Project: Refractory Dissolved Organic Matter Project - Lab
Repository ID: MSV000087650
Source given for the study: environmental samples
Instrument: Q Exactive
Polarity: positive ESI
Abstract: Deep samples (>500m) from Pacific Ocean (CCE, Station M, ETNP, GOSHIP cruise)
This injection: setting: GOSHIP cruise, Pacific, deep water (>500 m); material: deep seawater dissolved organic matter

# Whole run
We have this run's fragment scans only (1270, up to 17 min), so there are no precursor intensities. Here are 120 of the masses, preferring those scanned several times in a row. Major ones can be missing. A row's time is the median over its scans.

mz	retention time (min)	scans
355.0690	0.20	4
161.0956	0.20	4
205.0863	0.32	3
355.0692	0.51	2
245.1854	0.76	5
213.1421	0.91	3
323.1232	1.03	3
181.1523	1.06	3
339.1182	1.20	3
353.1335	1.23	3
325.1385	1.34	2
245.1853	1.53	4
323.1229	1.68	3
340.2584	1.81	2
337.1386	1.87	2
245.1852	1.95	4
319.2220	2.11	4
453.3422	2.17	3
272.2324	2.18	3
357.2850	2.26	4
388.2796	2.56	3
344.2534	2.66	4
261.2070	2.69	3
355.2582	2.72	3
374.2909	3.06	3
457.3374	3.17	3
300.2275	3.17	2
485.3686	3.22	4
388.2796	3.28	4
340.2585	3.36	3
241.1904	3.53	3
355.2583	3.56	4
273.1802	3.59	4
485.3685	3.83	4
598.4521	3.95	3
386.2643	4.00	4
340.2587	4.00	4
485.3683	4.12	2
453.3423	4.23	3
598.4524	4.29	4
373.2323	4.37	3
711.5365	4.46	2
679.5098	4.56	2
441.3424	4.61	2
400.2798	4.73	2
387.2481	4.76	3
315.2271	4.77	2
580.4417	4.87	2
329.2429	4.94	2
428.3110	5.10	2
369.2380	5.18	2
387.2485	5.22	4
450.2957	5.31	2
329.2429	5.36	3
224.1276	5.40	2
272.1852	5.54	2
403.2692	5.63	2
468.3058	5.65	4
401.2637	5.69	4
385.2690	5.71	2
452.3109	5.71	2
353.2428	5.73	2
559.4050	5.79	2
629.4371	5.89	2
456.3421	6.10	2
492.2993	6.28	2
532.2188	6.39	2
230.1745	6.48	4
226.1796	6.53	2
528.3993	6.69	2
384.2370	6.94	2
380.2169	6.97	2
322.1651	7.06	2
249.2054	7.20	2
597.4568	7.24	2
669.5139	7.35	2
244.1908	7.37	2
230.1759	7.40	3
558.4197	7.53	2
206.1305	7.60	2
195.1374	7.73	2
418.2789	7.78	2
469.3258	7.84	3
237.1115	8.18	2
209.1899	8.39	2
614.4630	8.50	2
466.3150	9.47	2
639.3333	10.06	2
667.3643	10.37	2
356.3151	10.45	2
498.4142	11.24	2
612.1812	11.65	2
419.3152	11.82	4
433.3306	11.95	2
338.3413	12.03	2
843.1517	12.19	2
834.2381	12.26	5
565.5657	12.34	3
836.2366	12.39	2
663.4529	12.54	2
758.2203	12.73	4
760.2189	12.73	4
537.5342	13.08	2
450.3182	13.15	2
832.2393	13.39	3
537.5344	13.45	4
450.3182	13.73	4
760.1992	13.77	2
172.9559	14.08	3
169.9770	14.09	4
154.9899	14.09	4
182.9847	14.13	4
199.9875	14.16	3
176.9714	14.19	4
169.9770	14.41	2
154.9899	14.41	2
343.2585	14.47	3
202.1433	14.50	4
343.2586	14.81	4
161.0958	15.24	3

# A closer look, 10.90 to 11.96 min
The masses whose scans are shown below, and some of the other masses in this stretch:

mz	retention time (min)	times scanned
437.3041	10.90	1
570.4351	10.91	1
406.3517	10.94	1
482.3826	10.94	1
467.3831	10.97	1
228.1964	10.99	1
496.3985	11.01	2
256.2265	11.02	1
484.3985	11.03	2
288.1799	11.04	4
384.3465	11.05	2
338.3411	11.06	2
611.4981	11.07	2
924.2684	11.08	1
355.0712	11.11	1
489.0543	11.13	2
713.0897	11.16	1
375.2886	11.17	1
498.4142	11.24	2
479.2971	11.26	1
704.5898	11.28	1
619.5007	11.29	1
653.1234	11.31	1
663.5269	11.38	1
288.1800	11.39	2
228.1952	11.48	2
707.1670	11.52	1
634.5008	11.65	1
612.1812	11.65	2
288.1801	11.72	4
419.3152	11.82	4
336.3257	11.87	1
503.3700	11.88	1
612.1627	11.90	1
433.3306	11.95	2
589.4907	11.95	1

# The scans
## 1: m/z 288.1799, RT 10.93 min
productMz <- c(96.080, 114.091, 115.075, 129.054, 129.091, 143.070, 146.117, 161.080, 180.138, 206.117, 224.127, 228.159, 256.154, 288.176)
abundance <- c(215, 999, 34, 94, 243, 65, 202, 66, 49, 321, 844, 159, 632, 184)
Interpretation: Likely formula C14H25NO5 ([M+H]+, ion C14H26NO5+). (p = 1.00). Likely class: Fatty Acyls.
Chance of each structure for C14H25NO5 [M+H]+: COC(=O)CCCCCNC(=O)CCCCCC(=O)O (in silico), p=0.10; COC(=O)CCCCCNC(=O)CCCCC(=O)OC (in silico), p=0.05; other, p=0.85
Assigned peaks: 96.080 C6H10N+; 114.091 C6H12NO+; 129.054 C6H9O3+; 129.091 C7H13O2+; 143.070 C7H11O3+; 146.117 C7H16NO2+; 161.080 C7H13O4+; 180.138 C11H18NO+; 206.117 C12H16NO2+; 224.127 C12H18NO3+; 228.159 C12H22NO3+ loss of C2H4O2; 256.154 C13H22NO4+ loss of CH4O; 288.176 C14H26NO5+ (precursor)

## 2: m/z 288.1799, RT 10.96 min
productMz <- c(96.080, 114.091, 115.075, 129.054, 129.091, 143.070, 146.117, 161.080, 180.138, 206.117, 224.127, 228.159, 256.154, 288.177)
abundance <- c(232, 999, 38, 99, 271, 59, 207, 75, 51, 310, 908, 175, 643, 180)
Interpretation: The ion is C14H26NO5+. (p = 1.00). Likely class: Fatty Acyls.
Assigned peaks: 96.080 C6H10N+; 114.091 C6H12NO+; 129.054 C6H9O3+; 129.091 C7H13O2+; 143.070 C7H11O3+; 146.117 C7H16NO2+; 161.080 C7H13O4+; 180.138 C11H18NO+; 206.117 C12H16NO2+; 224.127 C12H18NO3+; 228.159 C12H22NO3+ loss of C2H4O2; 256.154 C13H22NO4+ loss of CH4O; 288.177 C14H26NO5+ (precursor)

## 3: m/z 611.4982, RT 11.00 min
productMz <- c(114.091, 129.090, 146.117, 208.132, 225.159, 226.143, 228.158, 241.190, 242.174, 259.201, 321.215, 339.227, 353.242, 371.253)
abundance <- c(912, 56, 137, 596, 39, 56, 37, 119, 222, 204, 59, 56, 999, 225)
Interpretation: Low-mass fragments fit 146.117 C7H16NO2+, 129.090 C7H13O2+, 114.091 C6H12NO+. Tentative formulas, best first: C35H67N2O6+, score 0.50. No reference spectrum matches.

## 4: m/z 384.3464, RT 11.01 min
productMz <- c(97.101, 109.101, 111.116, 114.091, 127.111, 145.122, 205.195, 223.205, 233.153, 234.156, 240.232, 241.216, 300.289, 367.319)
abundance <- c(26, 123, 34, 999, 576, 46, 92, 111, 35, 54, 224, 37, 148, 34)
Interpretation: The ion is C23H46NO3+. (p = 0.99).
Assigned peaks: 109.101 C8H13+; 127.111 C8H15O+; 145.122 C8H17O2+; 205.195 C15H25+; 223.205 C15H27O+; 240.232 C15H30NO+; 300.289 C18H38NO2+ loss of C5H8O

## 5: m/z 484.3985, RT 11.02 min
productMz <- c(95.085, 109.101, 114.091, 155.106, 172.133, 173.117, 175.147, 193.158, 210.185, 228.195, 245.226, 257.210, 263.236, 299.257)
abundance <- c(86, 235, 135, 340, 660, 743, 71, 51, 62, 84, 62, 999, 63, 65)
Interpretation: Tentative composition C28H54NO5+. (p = 0.82).
Assigned peaks: 95.085 C7H11+; 109.101 C8H13+; 114.091 C6H12NO+; 155.106 C9H15O2+; 172.133 C9H18NO2+; 173.117 C9H17O3+; 175.147 C13H19+; 193.158 C13H21O+; 210.185 C13H24NO+; 228.195 C13H26NO2+; 245.226 C18H29+; 257.210 C15H29O3+; 263.236 C18H31O+; 299.257 C18H35O3+

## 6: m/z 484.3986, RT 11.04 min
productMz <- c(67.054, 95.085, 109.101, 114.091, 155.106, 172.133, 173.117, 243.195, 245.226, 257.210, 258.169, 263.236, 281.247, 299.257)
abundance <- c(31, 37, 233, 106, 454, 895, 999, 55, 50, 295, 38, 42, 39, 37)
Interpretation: Tentative composition C28H54NO5+. (p = 0.82).
Assigned peaks: 109.101 C8H13+; 114.091 C6H12NO+; 155.106 C9H15O2+; 172.133 C9H18NO2+; 173.117 C9H17O3+; 243.195 C14H27O3+; 245.226 C18H29+; 257.210 C15H29O3+; 263.236 C18H31O+

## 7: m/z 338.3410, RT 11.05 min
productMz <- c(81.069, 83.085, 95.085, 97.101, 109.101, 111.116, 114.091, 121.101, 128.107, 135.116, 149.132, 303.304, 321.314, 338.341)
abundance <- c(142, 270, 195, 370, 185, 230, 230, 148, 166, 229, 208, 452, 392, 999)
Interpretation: Likely formula C22H43NO ([M+H]+, ion C22H44NO+). (p = 0.99). Likely class: Fatty Acyls.
Assigned peaks: 81.069 C6H9+; 83.085 C6H11+; 95.085 C7H11+; 97.101 C7H13+; 109.101 C8H13+; 111.116 C8H15+; 114.091 C6H12NO+; 121.101 C9H13+; 128.107 C7H14NO+; 135.116 C10H15+; 149.132 C11H17+; 303.304 C22H39+ loss of H2O + NH3; 321.314 C22H41O+ loss of NH3; 338.341 C22H44NO+ (precursor)

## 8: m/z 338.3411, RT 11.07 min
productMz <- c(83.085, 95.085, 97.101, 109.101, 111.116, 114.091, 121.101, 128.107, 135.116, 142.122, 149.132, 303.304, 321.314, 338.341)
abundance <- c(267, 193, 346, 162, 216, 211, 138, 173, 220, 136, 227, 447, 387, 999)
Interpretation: Likely formula C22H43NO ([M+H]+, ion C22H44NO+). (p = 0.99). Likely class: Fatty Acyls.
Assigned peaks: 83.085 C6H11+; 95.085 C7H11+; 97.101 C7H13+; 109.101 C8H13+; 111.116 C8H15+; 114.091 C6H12NO+; 121.101 C9H13+; 128.107 C7H14NO+; 135.116 C10H15+; 142.122 C8H16NO+; 149.132 C11H17+; 303.304 C22H39+ loss of H2O + NH3; 321.314 C22H41O+ loss of NH3; 338.341 C22H44NO+ (precursor)

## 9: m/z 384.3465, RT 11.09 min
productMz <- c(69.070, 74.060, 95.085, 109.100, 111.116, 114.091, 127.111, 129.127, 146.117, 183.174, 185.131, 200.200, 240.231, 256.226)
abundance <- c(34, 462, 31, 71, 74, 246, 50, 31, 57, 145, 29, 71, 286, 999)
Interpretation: Likely formula C23H45NO3 ([M+H]+, ion C23H46NO3+). (p = 0.72).
Assigned peaks: 74.060 C3H8NO+; 109.100 C8H13+; 111.116 C8H15+; 114.091 C6H12NO+; 127.111 C8H15O+; 146.117 C7H16NO2+; 183.174 C12H23O+; 200.200 C12H26NO+; 240.231 C15H30NO+; 256.226 C15H30NO2+

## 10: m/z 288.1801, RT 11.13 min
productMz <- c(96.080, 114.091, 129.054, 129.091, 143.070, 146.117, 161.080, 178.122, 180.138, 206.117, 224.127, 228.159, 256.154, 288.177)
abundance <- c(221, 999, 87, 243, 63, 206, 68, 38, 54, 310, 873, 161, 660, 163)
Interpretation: The ion is C14H26NO5+. (p = 1.00). Likely class: Fatty Acyls.
Assigned peaks: 96.080 C6H10N+; 114.091 C6H12NO+; 129.054 C6H9O3+; 129.091 C7H13O2+; 143.070 C7H11O3+; 146.117 C7H16NO2+; 161.080 C7H13O4+; 180.138 C11H18NO+; 206.117 C12H16NO2+; 224.127 C12H18NO3+; 228.159 C12H22NO3+ loss of C2H4O2; 256.154 C13H22NO4+ loss of CH4O; 288.177 C14H26NO5+ (precursor)

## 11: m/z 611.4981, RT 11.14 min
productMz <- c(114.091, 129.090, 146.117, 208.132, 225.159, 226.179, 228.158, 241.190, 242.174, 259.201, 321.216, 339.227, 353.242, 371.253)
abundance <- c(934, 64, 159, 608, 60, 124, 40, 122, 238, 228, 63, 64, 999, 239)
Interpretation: Low-mass fragments fit 146.117 C7H16NO2+, 129.090 C7H13O2+, 114.091 C6H12NO+. Tentative formulas, best first: C35H67N2O6+, score 0.49. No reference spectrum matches.

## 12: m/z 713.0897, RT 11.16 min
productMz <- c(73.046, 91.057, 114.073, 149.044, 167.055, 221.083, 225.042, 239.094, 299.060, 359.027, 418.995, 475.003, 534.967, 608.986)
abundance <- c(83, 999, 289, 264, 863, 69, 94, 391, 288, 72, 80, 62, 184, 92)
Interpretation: Likely siloxane background ion. (p = 0.95)

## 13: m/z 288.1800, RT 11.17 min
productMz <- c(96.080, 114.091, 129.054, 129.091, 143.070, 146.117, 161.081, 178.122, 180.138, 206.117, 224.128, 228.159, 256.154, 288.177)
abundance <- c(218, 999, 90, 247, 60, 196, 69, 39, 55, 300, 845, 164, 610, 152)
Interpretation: The ion is C14H26NO5+. (p = 1.00). Likely class: Fatty Acyls.
Assigned peaks: 96.080 C6H10N+; 114.091 C6H12NO+; 129.054 C6H9O3+; 129.091 C7H13O2+; 143.070 C7H11O3+; 146.117 C7H16NO2+; 161.081 C7H13O4+; 180.138 C11H18NO+; 206.117 C12H16NO2+; 224.128 C12H18NO3+; 228.159 C12H22NO3+ loss of C2H4O2; 256.154 C13H22NO4+ loss of CH4O; 288.177 C14H26NO5+ (precursor)

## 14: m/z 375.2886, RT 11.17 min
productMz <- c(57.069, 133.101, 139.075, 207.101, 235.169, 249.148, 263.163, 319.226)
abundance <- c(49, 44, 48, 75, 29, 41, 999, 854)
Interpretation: The ion is C24H39O3+. (p = 0.98).
Assigned peaks: 57.069 C4H9+; 133.101 C10H13+; 139.075 C8H11O2+; 207.101 C12H15O3+; 249.148 C15H21O3+; 263.163 C16H23O3+; 319.226 C20H31O3+ loss of C4H8

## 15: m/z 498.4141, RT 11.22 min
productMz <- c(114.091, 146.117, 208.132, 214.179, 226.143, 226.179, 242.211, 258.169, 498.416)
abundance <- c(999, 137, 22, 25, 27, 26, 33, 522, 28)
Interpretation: Tentative composition C29H56NO5+. (p = 0.80).
Assigned peaks: 114.091 C6H12NO+; 146.117 C7H16NO2+; 258.169 C13H24NO4+; 498.416 C29H56NO5+ (precursor)

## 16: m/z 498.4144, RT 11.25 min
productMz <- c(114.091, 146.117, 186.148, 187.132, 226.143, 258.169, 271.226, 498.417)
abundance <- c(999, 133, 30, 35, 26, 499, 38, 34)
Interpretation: Tentative composition C29H56NO5+. (p = 0.80).
Assigned peaks: 114.091 C6H12NO+; 146.117 C7H16NO2+; 258.169 C13H24NO4+; 498.417 C29H56NO5+ (precursor)

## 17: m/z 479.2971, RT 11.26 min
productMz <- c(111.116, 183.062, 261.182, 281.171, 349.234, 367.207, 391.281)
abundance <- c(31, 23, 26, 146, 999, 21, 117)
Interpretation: Tentative formulas, best first: C25H44NaO7+, score 0.55. Top candidate: [M+Na]+ of C25H44O7. Under C25H44NaO7+: peaks explained: 391.281 C22H40NaO4+, 349.234 C19H34NaO4+, 281.171 C14H26NaO4+. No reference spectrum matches.

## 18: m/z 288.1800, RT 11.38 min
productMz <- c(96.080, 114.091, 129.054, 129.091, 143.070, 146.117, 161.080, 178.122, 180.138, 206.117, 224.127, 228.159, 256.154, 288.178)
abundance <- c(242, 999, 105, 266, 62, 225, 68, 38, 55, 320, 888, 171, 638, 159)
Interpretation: The ion is C14H26NO5+. (p = 1.00). Likely class: Fatty Acyls.
Assigned peaks: 96.080 C6H10N+; 114.091 C6H12NO+; 129.054 C6H9O3+; 129.091 C7H13O2+; 143.070 C7H11O3+; 146.117 C7H16NO2+; 161.080 C7H13O4+; 180.138 C11H18NO+; 206.117 C12H16NO2+; 224.127 C12H18NO3+; 228.159 C12H22NO3+ loss of C2H4O2; 256.154 C13H22NO4+ loss of CH4O; 288.178 C14H26NO5+ (precursor)

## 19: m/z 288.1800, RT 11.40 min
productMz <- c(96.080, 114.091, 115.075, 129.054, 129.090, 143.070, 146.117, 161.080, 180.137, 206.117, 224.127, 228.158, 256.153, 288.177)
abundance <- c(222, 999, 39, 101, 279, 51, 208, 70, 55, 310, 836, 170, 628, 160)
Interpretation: The ion is C14H26NO5+. (p = 1.00). Likely class: Fatty Acyls.
Assigned peaks: 96.080 C6H10N+; 114.091 C6H12NO+; 129.054 C6H9O3+; 129.090 C7H13O2+; 143.070 C7H11O3+; 146.117 C7H16NO2+; 161.080 C7H13O4+; 180.137 C11H18NO+; 206.117 C12H16NO2+; 224.127 C12H18NO3+; 228.158 C12H22NO3+ loss of C2H4O2; 256.153 C13H22NO4+ loss of CH4O; 288.177 C14H26NO5+ (precursor)

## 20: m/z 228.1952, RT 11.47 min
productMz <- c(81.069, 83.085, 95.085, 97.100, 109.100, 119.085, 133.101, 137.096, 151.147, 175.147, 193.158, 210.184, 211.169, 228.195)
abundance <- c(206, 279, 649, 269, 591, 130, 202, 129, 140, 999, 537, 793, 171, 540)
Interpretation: The ion is C13H26NO2+. (p = 1.00). Likely class: Fatty Acyls.
Assigned peaks: 81.069 C6H9+; 83.085 C6H11+; 95.085 C7H11+; 97.100 C7H13+; 109.100 C8H13+; 119.085 C9H11+; 133.101 C10H13+; 151.147 C11H19+ loss of C2H7NO2; 175.147 C13H19+ loss of 2 H2O + NH3; 193.158 C13H21O+ loss of H2O + NH3; 210.184 C13H24NO+ loss of H2O; 211.169 C13H23O2+ loss of NH3; 228.195 C13H26NO2+ (precursor)

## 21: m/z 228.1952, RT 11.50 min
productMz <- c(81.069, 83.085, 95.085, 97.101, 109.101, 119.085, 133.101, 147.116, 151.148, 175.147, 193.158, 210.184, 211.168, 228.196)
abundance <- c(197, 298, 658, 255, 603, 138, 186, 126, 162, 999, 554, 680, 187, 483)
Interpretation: The ion is C13H26NO2+. (p = 1.00). Likely class: Fatty Acyls.
Assigned peaks: 81.069 C6H9+; 83.085 C6H11+; 95.085 C7H11+; 97.101 C7H13+; 109.101 C8H13+; 119.085 C9H11+; 133.101 C10H13+; 147.116 C11H15+; 151.148 C11H19+ loss of C2H7NO2; 175.147 C13H19+ loss of 2 H2O + NH3; 193.158 C13H21O+ loss of H2O + NH3; 210.184 C13H24NO+ loss of H2O; 211.168 C13H23O2+ loss of NH3; 228.196 C13H26NO2+ (precursor)

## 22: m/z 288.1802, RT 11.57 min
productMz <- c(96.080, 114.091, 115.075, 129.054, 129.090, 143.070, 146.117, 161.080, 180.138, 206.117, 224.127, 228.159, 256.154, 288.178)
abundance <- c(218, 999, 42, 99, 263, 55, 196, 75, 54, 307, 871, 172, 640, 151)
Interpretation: The ion is C14H26NO5+. (p = 1.00). Likely class: Fatty Acyls.
Assigned peaks: 96.080 C6H10N+; 114.091 C6H12NO+; 115.075 C6H11O2+; 129.054 C6H9O3+; 129.090 C7H13O2+; 143.070 C7H11O3+; 146.117 C7H16NO2+; 161.080 C7H13O4+; 180.138 C11H18NO+; 206.117 C12H16NO2+; 224.127 C12H18NO3+; 228.159 C12H22NO3+ loss of C2H4O2; 256.154 C13H22NO4+ loss of CH4O; 288.178 C14H26NO5+ (precursor)

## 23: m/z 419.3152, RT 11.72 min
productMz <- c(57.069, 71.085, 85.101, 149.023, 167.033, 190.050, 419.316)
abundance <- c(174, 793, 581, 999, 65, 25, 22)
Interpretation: Level 4: C26H42O4 | [M+H]+.
Assigned peaks: 57.069 C4H9+; 71.085 C5H11+; 85.101 C6H13+; 149.023 C8H5O3+; 167.033 C8H7O4+; 419.316 C26H43O4+ (precursor)

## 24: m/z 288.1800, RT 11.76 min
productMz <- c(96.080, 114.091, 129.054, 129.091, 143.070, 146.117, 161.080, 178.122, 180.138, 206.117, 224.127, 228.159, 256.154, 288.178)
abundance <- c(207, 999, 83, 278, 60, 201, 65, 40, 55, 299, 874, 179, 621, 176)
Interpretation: Likely formula C14H25NO5 ([M+H]+, ion C14H26NO5+). (p = 1.00). Likely class: Fatty Acyls.
Chance of each structure for C14H25NO5 [M+H]+: COC(=O)CCCCCNC(=O)CCCCCC(=O)O (in silico), p=0.10; COC(=O)CCCCCNC(=O)CCCCC(=O)OC (in silico), p=0.05; other, p=0.85
Assigned peaks: 96.080 C6H10N+; 114.091 C6H12NO+; 129.054 C6H9O3+; 129.091 C7H13O2+; 143.070 C7H11O3+; 146.117 C7H16NO2+; 161.080 C7H13O4+; 180.138 C11H18NO+; 206.117 C12H16NO2+; 224.127 C12H18NO3+; 228.159 C12H22NO3+ loss of C2H4O2; 256.154 C13H22NO4+ loss of CH4O; 288.178 C14H26NO5+ (precursor)

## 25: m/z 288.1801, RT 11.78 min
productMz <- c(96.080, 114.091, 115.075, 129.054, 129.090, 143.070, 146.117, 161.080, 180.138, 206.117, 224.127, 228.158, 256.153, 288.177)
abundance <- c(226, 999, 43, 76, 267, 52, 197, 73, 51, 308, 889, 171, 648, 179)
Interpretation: Likely formula C14H25NO5 ([M+H]+, ion C14H26NO5+). (p = 1.00). Likely class: Fatty Acyls.
Chance of each structure for C14H25NO5 [M+H]+: COC(=O)CCCCCNC(=O)CCCCCC(=O)O (in silico), p=0.10; COC(=O)CCCCCNC(=O)CCCCC(=O)OC (in silico), p=0.05; other, p=0.85
Assigned peaks: 96.080 C6H10N+; 114.091 C6H12NO+; 115.075 C6H11O2+; 129.054 C6H9O3+; 129.090 C7H13O2+; 143.070 C7H11O3+; 146.117 C7H16NO2+; 161.080 C7H13O4+; 180.138 C11H18NO+; 206.117 C12H16NO2+; 224.127 C12H18NO3+; 228.158 C12H22NO3+ loss of C2H4O2; 256.153 C13H22NO4+ loss of CH4O; 288.177 C14H26NO5+ (precursor)

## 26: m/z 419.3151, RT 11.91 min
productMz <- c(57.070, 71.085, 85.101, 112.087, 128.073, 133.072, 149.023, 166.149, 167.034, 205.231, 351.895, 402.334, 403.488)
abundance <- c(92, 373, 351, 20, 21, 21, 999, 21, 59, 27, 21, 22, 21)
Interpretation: Ion C26H43O4+; neutral C26H42O4, RDBE 6; structure open.
Assigned peaks: 57.070 C4H9+; 71.085 C5H11+; 85.101 C6H13+; 149.023 C8H5O3+; 167.034 C8H7O4+

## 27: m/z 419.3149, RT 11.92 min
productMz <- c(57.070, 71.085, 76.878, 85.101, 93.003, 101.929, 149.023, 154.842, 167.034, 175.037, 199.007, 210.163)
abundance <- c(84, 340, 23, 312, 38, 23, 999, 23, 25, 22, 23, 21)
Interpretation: Level 4: C26H42O4 | [M+H]+.
Assigned peaks: 57.070 C4H9+; 71.085 C5H11+; 85.101 C6H13+; 149.023 C8H5O3+

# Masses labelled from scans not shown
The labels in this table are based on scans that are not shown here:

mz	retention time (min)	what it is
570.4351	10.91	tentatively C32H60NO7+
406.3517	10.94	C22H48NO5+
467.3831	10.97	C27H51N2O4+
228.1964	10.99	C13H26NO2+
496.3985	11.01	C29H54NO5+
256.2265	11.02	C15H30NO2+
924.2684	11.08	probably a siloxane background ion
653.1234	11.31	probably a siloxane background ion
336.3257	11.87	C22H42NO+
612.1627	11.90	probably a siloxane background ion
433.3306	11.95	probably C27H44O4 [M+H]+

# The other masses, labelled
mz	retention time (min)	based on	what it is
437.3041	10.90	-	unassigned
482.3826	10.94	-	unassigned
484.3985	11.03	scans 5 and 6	tentatively C28H54NO5+
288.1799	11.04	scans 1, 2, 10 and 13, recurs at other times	probably C14H25NO5 [M+H]+ (perhaps background, or a peak's tail)
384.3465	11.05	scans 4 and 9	probably C23H45NO3 [M+H]+
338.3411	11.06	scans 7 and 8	probably C22H43NO [M+H]+
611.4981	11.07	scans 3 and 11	unassigned
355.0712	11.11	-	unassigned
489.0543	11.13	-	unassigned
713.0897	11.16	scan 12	probably a siloxane background ion
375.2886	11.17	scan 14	C24H39O3+
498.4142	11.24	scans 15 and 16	tentatively C29H56NO5+
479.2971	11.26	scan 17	unassigned
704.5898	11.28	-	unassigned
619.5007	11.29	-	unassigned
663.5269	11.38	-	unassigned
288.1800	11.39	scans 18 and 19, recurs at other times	C14H26NO5+ (perhaps background, or a peak's tail)
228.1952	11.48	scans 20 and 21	C13H26NO2+
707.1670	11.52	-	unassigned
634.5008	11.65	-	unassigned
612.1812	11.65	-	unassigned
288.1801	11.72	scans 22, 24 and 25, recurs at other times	probably C14H25NO5 [M+H]+ (perhaps background, or a peak's tail)
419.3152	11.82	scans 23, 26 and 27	probably C26H42O4 [M+H]+
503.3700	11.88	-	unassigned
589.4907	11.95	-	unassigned